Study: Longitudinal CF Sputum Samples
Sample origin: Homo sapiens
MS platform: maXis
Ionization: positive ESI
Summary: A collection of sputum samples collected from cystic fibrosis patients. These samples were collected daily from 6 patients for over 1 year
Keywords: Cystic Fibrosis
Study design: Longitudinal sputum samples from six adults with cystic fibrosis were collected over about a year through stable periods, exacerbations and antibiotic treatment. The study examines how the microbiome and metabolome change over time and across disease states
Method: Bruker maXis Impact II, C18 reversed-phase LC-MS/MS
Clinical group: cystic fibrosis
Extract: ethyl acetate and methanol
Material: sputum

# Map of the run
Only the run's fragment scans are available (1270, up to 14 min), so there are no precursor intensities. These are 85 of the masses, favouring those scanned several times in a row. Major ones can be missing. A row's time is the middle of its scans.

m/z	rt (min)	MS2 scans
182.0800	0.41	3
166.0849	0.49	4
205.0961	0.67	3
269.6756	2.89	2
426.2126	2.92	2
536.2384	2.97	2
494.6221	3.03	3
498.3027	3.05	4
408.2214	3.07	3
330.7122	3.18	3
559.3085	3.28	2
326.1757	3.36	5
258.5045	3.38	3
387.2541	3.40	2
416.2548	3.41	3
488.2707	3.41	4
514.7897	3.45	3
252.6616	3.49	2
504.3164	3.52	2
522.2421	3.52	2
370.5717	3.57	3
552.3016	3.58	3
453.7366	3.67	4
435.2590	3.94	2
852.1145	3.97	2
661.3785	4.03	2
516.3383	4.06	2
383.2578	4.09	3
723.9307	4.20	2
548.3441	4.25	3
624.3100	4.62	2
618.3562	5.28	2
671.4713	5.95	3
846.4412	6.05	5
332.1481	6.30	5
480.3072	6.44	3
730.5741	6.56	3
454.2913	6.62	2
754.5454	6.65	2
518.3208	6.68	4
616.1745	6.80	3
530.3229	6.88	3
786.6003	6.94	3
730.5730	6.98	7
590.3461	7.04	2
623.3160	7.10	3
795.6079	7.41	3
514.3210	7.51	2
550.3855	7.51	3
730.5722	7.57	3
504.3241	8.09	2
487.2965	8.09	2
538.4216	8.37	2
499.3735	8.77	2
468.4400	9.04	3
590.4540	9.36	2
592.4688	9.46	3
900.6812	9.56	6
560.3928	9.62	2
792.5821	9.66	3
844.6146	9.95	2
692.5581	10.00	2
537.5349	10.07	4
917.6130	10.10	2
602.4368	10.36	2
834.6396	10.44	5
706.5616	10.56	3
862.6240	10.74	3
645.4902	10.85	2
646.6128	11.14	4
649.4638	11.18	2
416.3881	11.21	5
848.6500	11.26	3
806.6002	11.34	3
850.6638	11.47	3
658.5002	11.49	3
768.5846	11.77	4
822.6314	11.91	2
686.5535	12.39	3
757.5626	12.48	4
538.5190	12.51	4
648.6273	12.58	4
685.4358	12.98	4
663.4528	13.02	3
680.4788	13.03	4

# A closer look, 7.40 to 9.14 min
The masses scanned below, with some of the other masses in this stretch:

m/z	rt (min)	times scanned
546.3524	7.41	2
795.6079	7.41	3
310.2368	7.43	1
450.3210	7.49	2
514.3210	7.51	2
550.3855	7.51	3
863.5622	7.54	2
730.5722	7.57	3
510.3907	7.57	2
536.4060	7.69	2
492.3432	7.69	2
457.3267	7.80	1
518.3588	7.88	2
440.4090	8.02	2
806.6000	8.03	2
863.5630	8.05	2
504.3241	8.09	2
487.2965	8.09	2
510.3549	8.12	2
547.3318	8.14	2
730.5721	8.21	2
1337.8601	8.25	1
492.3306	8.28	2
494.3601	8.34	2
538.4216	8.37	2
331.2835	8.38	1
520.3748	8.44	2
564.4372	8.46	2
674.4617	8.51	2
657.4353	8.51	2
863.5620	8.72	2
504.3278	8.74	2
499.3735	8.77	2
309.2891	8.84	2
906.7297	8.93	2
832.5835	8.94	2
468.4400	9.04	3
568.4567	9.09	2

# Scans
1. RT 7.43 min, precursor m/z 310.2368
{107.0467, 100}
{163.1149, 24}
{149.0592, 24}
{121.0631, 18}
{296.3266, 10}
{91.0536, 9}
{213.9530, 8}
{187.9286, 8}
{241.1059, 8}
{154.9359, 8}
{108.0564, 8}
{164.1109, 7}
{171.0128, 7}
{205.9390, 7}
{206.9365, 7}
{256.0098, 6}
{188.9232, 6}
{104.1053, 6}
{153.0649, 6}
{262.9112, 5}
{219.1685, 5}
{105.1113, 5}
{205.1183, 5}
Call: Ion formula probably C18H32NO3+. Much of the strong signal is not assigned to this ion.

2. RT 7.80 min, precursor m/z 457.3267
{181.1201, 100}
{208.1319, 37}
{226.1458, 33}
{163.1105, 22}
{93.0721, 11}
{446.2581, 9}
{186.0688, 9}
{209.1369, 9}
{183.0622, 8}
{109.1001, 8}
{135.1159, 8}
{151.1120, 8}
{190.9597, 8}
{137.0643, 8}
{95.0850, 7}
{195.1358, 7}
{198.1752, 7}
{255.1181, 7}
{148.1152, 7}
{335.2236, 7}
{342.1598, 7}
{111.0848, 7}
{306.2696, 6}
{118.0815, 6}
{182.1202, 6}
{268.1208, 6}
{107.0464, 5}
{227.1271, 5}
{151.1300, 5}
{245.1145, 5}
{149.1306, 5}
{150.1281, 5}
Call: Ion formula probably C27H46NaO4+. This ion alone may not settle the call. Confidence 0.53.
Peak formulas, by exact mass: 95.0850: C7H11+; 107.0464: C5H8NaO+; 109.1001: C8H13+; 135.1159: C10H15+; 149.1306: C11H17+; 163.1105: C11H15O+; 181.1201: C11H17O2+; 183.0622: C7H12NaO4+; 195.1358: C12H19O2+; 227.1271: C12H19O4+

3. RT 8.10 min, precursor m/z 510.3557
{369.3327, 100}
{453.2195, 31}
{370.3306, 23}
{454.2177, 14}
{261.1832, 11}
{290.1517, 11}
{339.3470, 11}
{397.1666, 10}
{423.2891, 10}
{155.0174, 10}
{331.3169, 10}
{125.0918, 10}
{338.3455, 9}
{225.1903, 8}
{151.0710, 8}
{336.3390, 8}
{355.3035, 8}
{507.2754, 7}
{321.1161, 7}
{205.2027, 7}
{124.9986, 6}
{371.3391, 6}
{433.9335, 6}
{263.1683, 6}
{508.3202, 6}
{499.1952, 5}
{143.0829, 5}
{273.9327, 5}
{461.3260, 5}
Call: lysophosphatidylethanolamine; LPE 20:0; C25H52NO7P; [M+H]+.
Peak formulas, by exact mass: 261.1832: C17H25O2+; 331.3169: C20H43O3+ (loss of C5H10NO4P); 369.3327: C23H45O3+ (loss of C2H8NO4P); 370.3306: C22H44NO3+ (loss of C3H9O4P); 423.2891: C24H42NO3P+•

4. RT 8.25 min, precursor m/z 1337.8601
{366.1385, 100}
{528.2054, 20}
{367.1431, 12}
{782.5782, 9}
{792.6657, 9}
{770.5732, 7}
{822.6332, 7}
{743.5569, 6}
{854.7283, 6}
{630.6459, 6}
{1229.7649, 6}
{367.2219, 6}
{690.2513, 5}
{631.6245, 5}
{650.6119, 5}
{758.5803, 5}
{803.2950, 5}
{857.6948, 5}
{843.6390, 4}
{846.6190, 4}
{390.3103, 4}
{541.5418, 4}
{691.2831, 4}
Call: C68H125N2O23+; most likely C68H124N2O23 as [M+H]+. No structure assigned. Confidence 0.77.
Peak formulas, by exact mass: 366.1385: C14H24NO10+; 367.2219: C19H31N2O5+; 857.6948: C52H93N2O7+
Chance of each structure for C68H124N2O23 [M+H]+: Gb4Cer d18:1/24:1, CCCCCCCCC=CCCCCCCCCCCCCCC(=O)NC(COC1OC(CO)C(OC2OC(CO)C(OC3OC(CO)C(O)C(OC4OC(CO)C(O)C(O)C4NC(C)=O)C3O)C(O)C2O)C(O)C1O)C(O)C=CCCCCCCCCCCCCC 16%; GA1 d20:0/22:2, CCCCCC=CCC=CCCCCCCCCCCCC(=O)NC(COC1OC(CO)C(OC2OC(CO)C(OC3OC(CO)C(O)C(OC4OC(CO)C(O)C(O)C4O)C3NC(C)=O)C(O)C2O)C(O)C1O)C(O)CCCCCCCCCCCCCCCCC 14%; GA1 d18:1/24:1, CCCCCCCCC=CCCCCCCCCCCCCCC(=O)NC(COC1OC(CO)C(OC2OC(CO)C(OC3OC(CO)C(O)C(OC4OC(CO)C(O)C(O)C4O)C3NC(C)=O)C(O)C2O)C(O)C1O)C(O)C=CCCCCCCCCCCCCC 12%; iGb4Cer d18:1/24:1, CCCCCCCCC=CCCCCCCCCCCCCCC(=O)NC(COC1OC(CO)C(OC2OC(CO)C(O)C(OC3OC(CO)C(O)C(OC4OC(CO)C(O)C(O)C4NC(C)=O)C3O)C2O)C(O)C1O)C(O)C=CCCCCCCCCCCCCC 9%; GA1 d20:1/22:1, CCCCCCCCC=CCCCCCCCCCCCC(=O)NC(COC1OC(CO)C(OC2OC(CO)C(OC3OC(CO)C(O)C(OC4OC(CO)C(O)C(O)C4O)C3NC(C)=O)C(O)C2O)C(O)C1O)C(O)C=CCCCCCCCCCCCCCCC 5%; not listed 44%

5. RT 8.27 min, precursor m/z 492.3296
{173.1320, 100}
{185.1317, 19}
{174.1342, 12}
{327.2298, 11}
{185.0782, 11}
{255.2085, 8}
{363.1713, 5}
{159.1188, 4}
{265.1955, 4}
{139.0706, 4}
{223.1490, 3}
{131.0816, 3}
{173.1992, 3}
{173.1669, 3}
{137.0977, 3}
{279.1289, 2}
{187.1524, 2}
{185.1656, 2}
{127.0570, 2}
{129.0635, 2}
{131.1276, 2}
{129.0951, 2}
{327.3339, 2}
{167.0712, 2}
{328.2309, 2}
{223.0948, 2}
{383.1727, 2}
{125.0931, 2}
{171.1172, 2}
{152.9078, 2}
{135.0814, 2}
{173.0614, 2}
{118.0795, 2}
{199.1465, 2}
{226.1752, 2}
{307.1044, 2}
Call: C28H46NO6+; most likely C28H42O6 as [M+NH4]+. No structure assigned. This scan alone may not settle the call. Confidence 0.89.
Peak formulas, by exact mass: 173.1320: C13H17+; 185.1317: C14H17+; 255.2085: C19H27+; 327.2298: C22H31O2+ (loss of C6H15NO4)
Chance of each structure for C28H42O6 [M+NH4]+: CC(=O)OCCOCCOCCOC(=O)C1(C)CCCC2(C)c3ccc(C(C)C)cc3CCC12 (in silico) 17%; not listed 83%

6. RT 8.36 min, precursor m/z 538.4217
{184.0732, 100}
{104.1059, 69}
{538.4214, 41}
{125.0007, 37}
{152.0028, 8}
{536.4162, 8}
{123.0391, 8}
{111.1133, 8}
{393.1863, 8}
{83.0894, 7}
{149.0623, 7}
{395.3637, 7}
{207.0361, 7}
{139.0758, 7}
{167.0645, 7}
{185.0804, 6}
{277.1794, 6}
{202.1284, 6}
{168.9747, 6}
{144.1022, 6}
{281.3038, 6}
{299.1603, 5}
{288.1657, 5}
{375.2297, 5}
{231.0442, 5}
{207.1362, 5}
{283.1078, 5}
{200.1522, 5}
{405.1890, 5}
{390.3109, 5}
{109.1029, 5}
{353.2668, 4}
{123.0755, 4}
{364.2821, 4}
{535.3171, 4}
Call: C28H61NO6P+; most likely C28H60NO6P as [M+H]+. No structure assigned. Confidence 0.82.
Peak formulas, by exact mass: 104.1059: C5H14NO+; 207.1362: C13H19O2+; 277.1794: C17H25O3+; 299.1603: C12H28O6P+; 390.3109: C21H45NO3P+ (loss of C7H16O3)

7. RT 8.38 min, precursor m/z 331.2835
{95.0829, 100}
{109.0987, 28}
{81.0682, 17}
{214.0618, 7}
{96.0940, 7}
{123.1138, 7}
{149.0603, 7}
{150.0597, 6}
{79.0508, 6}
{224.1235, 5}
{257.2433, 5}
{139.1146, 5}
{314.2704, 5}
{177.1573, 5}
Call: Composition C19H39O4+; not identified further. Much of the strong signal is not assigned to this ion.

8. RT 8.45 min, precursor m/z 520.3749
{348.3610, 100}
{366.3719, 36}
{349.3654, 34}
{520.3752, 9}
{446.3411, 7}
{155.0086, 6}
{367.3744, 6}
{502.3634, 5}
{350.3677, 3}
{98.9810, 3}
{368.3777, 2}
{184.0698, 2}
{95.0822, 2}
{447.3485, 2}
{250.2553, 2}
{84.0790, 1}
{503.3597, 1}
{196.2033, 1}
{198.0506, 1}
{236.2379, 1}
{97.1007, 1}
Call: Likely the lipid LPE O-22:2 (C27H54NO6P, [M+H]+). Confidence 0.89.
Peak formulas, by exact mass: 155.0086: C3H8O5P+; 348.3610: C24H46N+ (loss of C3H9O6P); 366.3719: C24H48NO+ (loss of C3H7O5P); 502.3634: C27H53NO5P+ (loss of H2O); 520.3752: C27H55NO6P+ (precursor)

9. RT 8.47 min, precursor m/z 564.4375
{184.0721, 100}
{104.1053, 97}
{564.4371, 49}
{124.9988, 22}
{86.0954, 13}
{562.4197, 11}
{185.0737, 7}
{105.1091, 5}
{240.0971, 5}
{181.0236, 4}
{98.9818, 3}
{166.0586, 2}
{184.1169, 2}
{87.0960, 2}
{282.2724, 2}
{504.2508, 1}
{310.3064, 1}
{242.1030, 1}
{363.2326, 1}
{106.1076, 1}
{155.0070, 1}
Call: Tentatively the lipid LPC O-22:1 (C30H62NO6P, [M+H]+). Confidence 0.94.
Peak formulas, by exact mass: 86.0954: C5H12N+; 104.1053: C5H14NO+; 124.9988: C2H6O4P+; 240.0971: C8H19NO5P+; 564.4371: C30H63NO6P+ (precursor)

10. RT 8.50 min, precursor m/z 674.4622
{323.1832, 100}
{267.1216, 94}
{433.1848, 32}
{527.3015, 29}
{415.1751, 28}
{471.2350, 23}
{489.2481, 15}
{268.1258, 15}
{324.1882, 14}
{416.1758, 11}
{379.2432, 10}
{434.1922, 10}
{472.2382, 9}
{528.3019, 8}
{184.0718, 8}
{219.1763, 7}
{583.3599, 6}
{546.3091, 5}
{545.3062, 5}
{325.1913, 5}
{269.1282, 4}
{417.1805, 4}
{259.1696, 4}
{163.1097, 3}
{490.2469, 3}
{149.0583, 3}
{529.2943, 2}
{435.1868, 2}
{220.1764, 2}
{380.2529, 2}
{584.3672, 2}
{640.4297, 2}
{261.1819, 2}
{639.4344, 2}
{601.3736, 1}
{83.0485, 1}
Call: [M+NH4]+ of C39H60O8, probably CC(C)(C)c1cc(CCC(=O)OCC(CO)(CO)COC(=O)CCc2cc(C(C)(C)C)c(O)c(C(C)(C)C)c2)cc(C(C)(C)C)c1O. Confidence 0.78.
Peak formulas, by exact mass: 267.1216: C14H19O5+; 323.1832: C18H27O5+; 379.2432: C22H35O5+; 433.1848: C23H29O8+; 545.3062: C31H45O8+ (loss of C8H19N)
Chance of each structure for C39H60O8 [M+NH4]+: CC(C)(C)c1cc(CCC(=O)OCC(CO)(CO)COC(=O)CCc2cc(C(C)(C)C)c(O)c(C(C)(C)C)c2)cc(C(C)(C)C)c1O 78%; not listed 22%

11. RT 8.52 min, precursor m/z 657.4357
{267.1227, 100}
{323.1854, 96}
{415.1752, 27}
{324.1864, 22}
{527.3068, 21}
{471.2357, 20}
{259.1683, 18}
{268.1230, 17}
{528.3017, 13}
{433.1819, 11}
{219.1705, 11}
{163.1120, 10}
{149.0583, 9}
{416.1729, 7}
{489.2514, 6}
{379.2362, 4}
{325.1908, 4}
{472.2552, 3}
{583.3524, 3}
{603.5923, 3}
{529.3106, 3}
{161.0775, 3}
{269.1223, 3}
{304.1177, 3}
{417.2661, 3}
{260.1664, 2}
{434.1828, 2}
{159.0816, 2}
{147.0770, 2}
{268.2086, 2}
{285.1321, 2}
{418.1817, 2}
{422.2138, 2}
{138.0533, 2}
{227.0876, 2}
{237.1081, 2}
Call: Comes out with scan 10, and together they fit one molecule, C39H60O8, as [M+NH4]+ there and [M+H]+ here. So this ion is probably C39H61O8+.

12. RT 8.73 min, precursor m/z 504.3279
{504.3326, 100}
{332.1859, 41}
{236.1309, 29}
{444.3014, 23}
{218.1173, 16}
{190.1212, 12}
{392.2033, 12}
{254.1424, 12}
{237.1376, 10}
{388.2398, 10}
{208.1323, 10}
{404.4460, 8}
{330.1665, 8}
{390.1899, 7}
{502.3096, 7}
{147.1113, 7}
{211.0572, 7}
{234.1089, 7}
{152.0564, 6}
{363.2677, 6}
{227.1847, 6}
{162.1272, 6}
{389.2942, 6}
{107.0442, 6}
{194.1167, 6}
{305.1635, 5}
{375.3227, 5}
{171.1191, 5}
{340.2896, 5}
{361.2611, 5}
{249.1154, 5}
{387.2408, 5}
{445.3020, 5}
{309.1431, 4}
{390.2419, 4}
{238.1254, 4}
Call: By mass alone: 162.1272 C11H16N+, 147.1113 C6H15N2O2+. Formula: undetermined. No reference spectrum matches.

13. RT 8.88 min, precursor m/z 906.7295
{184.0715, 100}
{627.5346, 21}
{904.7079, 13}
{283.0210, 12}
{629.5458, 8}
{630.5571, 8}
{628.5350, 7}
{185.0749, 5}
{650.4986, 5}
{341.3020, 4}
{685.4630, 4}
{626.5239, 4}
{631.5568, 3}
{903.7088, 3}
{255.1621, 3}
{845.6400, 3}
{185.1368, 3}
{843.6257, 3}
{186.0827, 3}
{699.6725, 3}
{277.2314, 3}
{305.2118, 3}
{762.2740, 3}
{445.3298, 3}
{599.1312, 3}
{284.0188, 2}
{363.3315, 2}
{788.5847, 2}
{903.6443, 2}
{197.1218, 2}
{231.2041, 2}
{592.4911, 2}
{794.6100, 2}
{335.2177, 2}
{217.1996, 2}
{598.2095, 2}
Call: Likely the lipid PC O-46:5 (C54H100NO7P, [M+H]+). Confidence 0.75.
Peak formulas, by exact mass: 341.3020: C21H41O3+; 629.5458: C41H73O4+; 630.5571: C37H77NO4P+

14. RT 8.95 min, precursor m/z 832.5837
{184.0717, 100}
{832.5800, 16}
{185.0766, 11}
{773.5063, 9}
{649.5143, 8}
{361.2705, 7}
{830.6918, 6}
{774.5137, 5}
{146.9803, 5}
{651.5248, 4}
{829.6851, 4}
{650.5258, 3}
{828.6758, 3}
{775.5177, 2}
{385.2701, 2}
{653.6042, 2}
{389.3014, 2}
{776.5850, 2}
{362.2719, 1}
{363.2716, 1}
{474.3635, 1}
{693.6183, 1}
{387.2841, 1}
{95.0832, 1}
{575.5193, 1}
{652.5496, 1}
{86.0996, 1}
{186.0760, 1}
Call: Likely the lipid PC 40:7 (C48H82NO8P, [M+H]+). Confidence 0.73.
Peak formulas, by exact mass: 361.2705: C23H37O3+; 773.5063: C45H74O8P+ (loss of C3H9N); 832.5800: C48H83NO8P+ (precursor)

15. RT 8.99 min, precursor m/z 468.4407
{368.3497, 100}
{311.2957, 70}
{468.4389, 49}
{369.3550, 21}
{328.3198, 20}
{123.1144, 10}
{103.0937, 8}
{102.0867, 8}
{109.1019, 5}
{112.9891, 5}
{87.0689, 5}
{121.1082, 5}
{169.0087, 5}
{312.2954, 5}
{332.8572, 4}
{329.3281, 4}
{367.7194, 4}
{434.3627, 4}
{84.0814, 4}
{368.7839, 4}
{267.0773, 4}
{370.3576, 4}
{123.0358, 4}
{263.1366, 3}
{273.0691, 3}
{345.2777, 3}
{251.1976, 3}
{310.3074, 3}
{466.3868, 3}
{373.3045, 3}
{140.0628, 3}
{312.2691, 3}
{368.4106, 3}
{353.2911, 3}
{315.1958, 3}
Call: Likely CCCCCCCCCCCCCCCCCC(=O)OCCN1C(C)(C)CC(O)CC1(C)C or a close isomer (C29H57NO3, [M+H]+). This scan alone may not settle the call. Confidence 0.71.
Peak formulas, by exact mass: 328.3198: C20H42NO2+ (loss of C9H16O); 368.3497: C23H46NO2+ (loss of C6H12O); 468.4389: C29H58NO3+ (precursor)

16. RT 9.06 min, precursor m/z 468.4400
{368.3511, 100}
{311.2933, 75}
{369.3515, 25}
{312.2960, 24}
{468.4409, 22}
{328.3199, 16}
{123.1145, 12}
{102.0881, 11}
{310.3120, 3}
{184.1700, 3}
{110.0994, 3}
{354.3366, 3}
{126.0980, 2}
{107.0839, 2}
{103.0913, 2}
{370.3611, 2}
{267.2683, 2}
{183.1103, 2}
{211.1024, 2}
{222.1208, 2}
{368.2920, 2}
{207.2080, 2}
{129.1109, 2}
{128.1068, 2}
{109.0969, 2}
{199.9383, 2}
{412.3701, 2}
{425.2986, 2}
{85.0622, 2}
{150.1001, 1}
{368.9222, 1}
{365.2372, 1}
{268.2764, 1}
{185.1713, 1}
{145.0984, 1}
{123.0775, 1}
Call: [M+H]+ of C29H57NO3; a weak lead is CCCCCCCCCCCCCCCCCC(=O)OCCN1C(C)(C)CC(O)CC1(C)C or something close to it. Confidence 0.70. Class: Fatty Acyls. This scan alone may not settle the call.
Peak formulas, by exact mass: 311.2933: C20H39O2+ (loss of C9H19NO); 328.3199: C20H42NO2+ (loss of C9H16O); 368.3511: C23H46NO2+ (loss of C6H12O); 468.4409: C29H58NO3+ (precursor)

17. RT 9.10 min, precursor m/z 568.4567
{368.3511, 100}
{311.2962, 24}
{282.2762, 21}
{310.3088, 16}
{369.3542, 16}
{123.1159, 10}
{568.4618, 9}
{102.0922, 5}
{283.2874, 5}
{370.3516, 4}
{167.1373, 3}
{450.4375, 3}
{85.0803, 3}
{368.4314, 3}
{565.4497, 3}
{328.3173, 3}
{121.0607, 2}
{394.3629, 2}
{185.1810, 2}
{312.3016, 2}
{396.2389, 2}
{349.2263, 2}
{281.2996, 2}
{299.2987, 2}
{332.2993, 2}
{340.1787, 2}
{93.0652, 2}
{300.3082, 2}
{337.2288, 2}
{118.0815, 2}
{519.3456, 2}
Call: C33H62NO6+; most likely C33H61NO6 as [M+H]+. No structure assigned. This scan alone may not settle the call. Confidence 0.82.
Peak formulas, by exact mass: 123.1159: C9H15+; 282.2762: C18H36NO+; 310.3088: C20H40NO+; 368.3511: C23H46NO2+
Chance of each structure for C33H61NO6 [M+H]+: CCCCCCCCCCCCCCCCCC(=O)OCCN1C(C)(C)CC(OC(=O)CCC(=O)O)CC1(C)C (in silico) 18%; not listed 82%

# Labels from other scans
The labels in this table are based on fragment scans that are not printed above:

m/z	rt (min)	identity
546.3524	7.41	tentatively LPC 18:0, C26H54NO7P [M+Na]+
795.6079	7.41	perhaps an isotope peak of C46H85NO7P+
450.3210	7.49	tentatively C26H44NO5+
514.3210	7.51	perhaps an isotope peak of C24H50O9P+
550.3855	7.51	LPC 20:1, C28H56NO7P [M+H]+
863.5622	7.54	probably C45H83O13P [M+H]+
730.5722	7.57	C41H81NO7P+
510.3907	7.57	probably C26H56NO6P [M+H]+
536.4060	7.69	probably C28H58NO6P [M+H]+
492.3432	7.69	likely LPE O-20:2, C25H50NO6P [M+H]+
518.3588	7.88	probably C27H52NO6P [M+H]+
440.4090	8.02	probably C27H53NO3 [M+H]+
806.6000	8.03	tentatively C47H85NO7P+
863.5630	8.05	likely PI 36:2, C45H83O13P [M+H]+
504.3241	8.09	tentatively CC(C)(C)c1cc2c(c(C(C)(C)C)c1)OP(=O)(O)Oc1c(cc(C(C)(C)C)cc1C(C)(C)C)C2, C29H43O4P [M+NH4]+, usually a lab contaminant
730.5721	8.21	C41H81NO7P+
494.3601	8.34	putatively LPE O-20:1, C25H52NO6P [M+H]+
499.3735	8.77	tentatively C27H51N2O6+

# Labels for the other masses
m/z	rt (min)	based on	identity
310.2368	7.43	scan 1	tentatively C18H32NO3+ (the spectrum may be mixed)
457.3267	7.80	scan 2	tentatively C27H46NaO4+
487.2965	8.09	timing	probably [M+H]+ of the molecule that gives 504.3241 (C29H43O4P), usually a lab contaminant
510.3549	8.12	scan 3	LPE 20:0, C25H52NO7P [M+H]+
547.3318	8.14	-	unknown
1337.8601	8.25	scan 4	probably C68H124N2O23 [M+H]+
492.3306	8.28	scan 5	probably C28H42O6 [M+NH4]+
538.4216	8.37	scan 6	probably C28H60NO6P [M+H]+
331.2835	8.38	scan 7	probably C19H39O4+ (the spectrum may be mixed)
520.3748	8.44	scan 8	likely LPE O-22:2, C27H54NO6P [M+H]+
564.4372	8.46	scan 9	tentatively LPC O-22:1, C30H62NO6P [M+H]+
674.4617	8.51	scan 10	likely CC(C)(C)c1cc(CCC(=O)OCC(CO)(CO)COC(=O)CCc2cc(C(C)(C)C)c(O)c(C(C)(C)C)c2)cc(C(C)(C)C)c1O, C39H60O8 [M+NH4]+, usually a lab contaminant
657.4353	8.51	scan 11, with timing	probably [M+H]+ of the molecule that gives 674.4617 (C39H60O8), usually a lab contaminant
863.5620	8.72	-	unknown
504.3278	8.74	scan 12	unknown
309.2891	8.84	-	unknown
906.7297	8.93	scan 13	likely PC O-46:5, C54H100NO7P [M+H]+
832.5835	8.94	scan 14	likely PC 40:7, C48H82NO8P [M+H]+
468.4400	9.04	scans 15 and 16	likely CCCCCCCCCCCCCCCCCC(=O)OCCN1C(C)(C)CC(O)CC1(C)C or an isomer, C29H57NO3 [M+H]+, usually a lab contaminant
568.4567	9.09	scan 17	probably C33H61NO6 [M+H]+

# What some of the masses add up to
- At 8.09 min, 2 masses probably come from one molecule, tentatively CC(C)(C)c1cc2c(c(C(C)(C)C)c1)OP(=O)(O)Oc1c(cc(C(C)(C)C)cc1C(C)(C)C)C2 (C29H43O4P), usually a lab contaminant: 504.3241 [M+NH4]+ and 487.2965 [M+H]+.
- At 8.51 min, 2 masses probably come from one molecule, likely CC(C)(C)c1cc(CCC(=O)OCC(CO)(CO)COC(=O)CCc2cc(C(C)(C)C)c(O)c(C(C)(C)C)c2)cc(C(C)(C)C)c1O (C39H60O8), usually a lab contaminant: 674.4617 [M+NH4]+ and 657.4353 [M+H]+.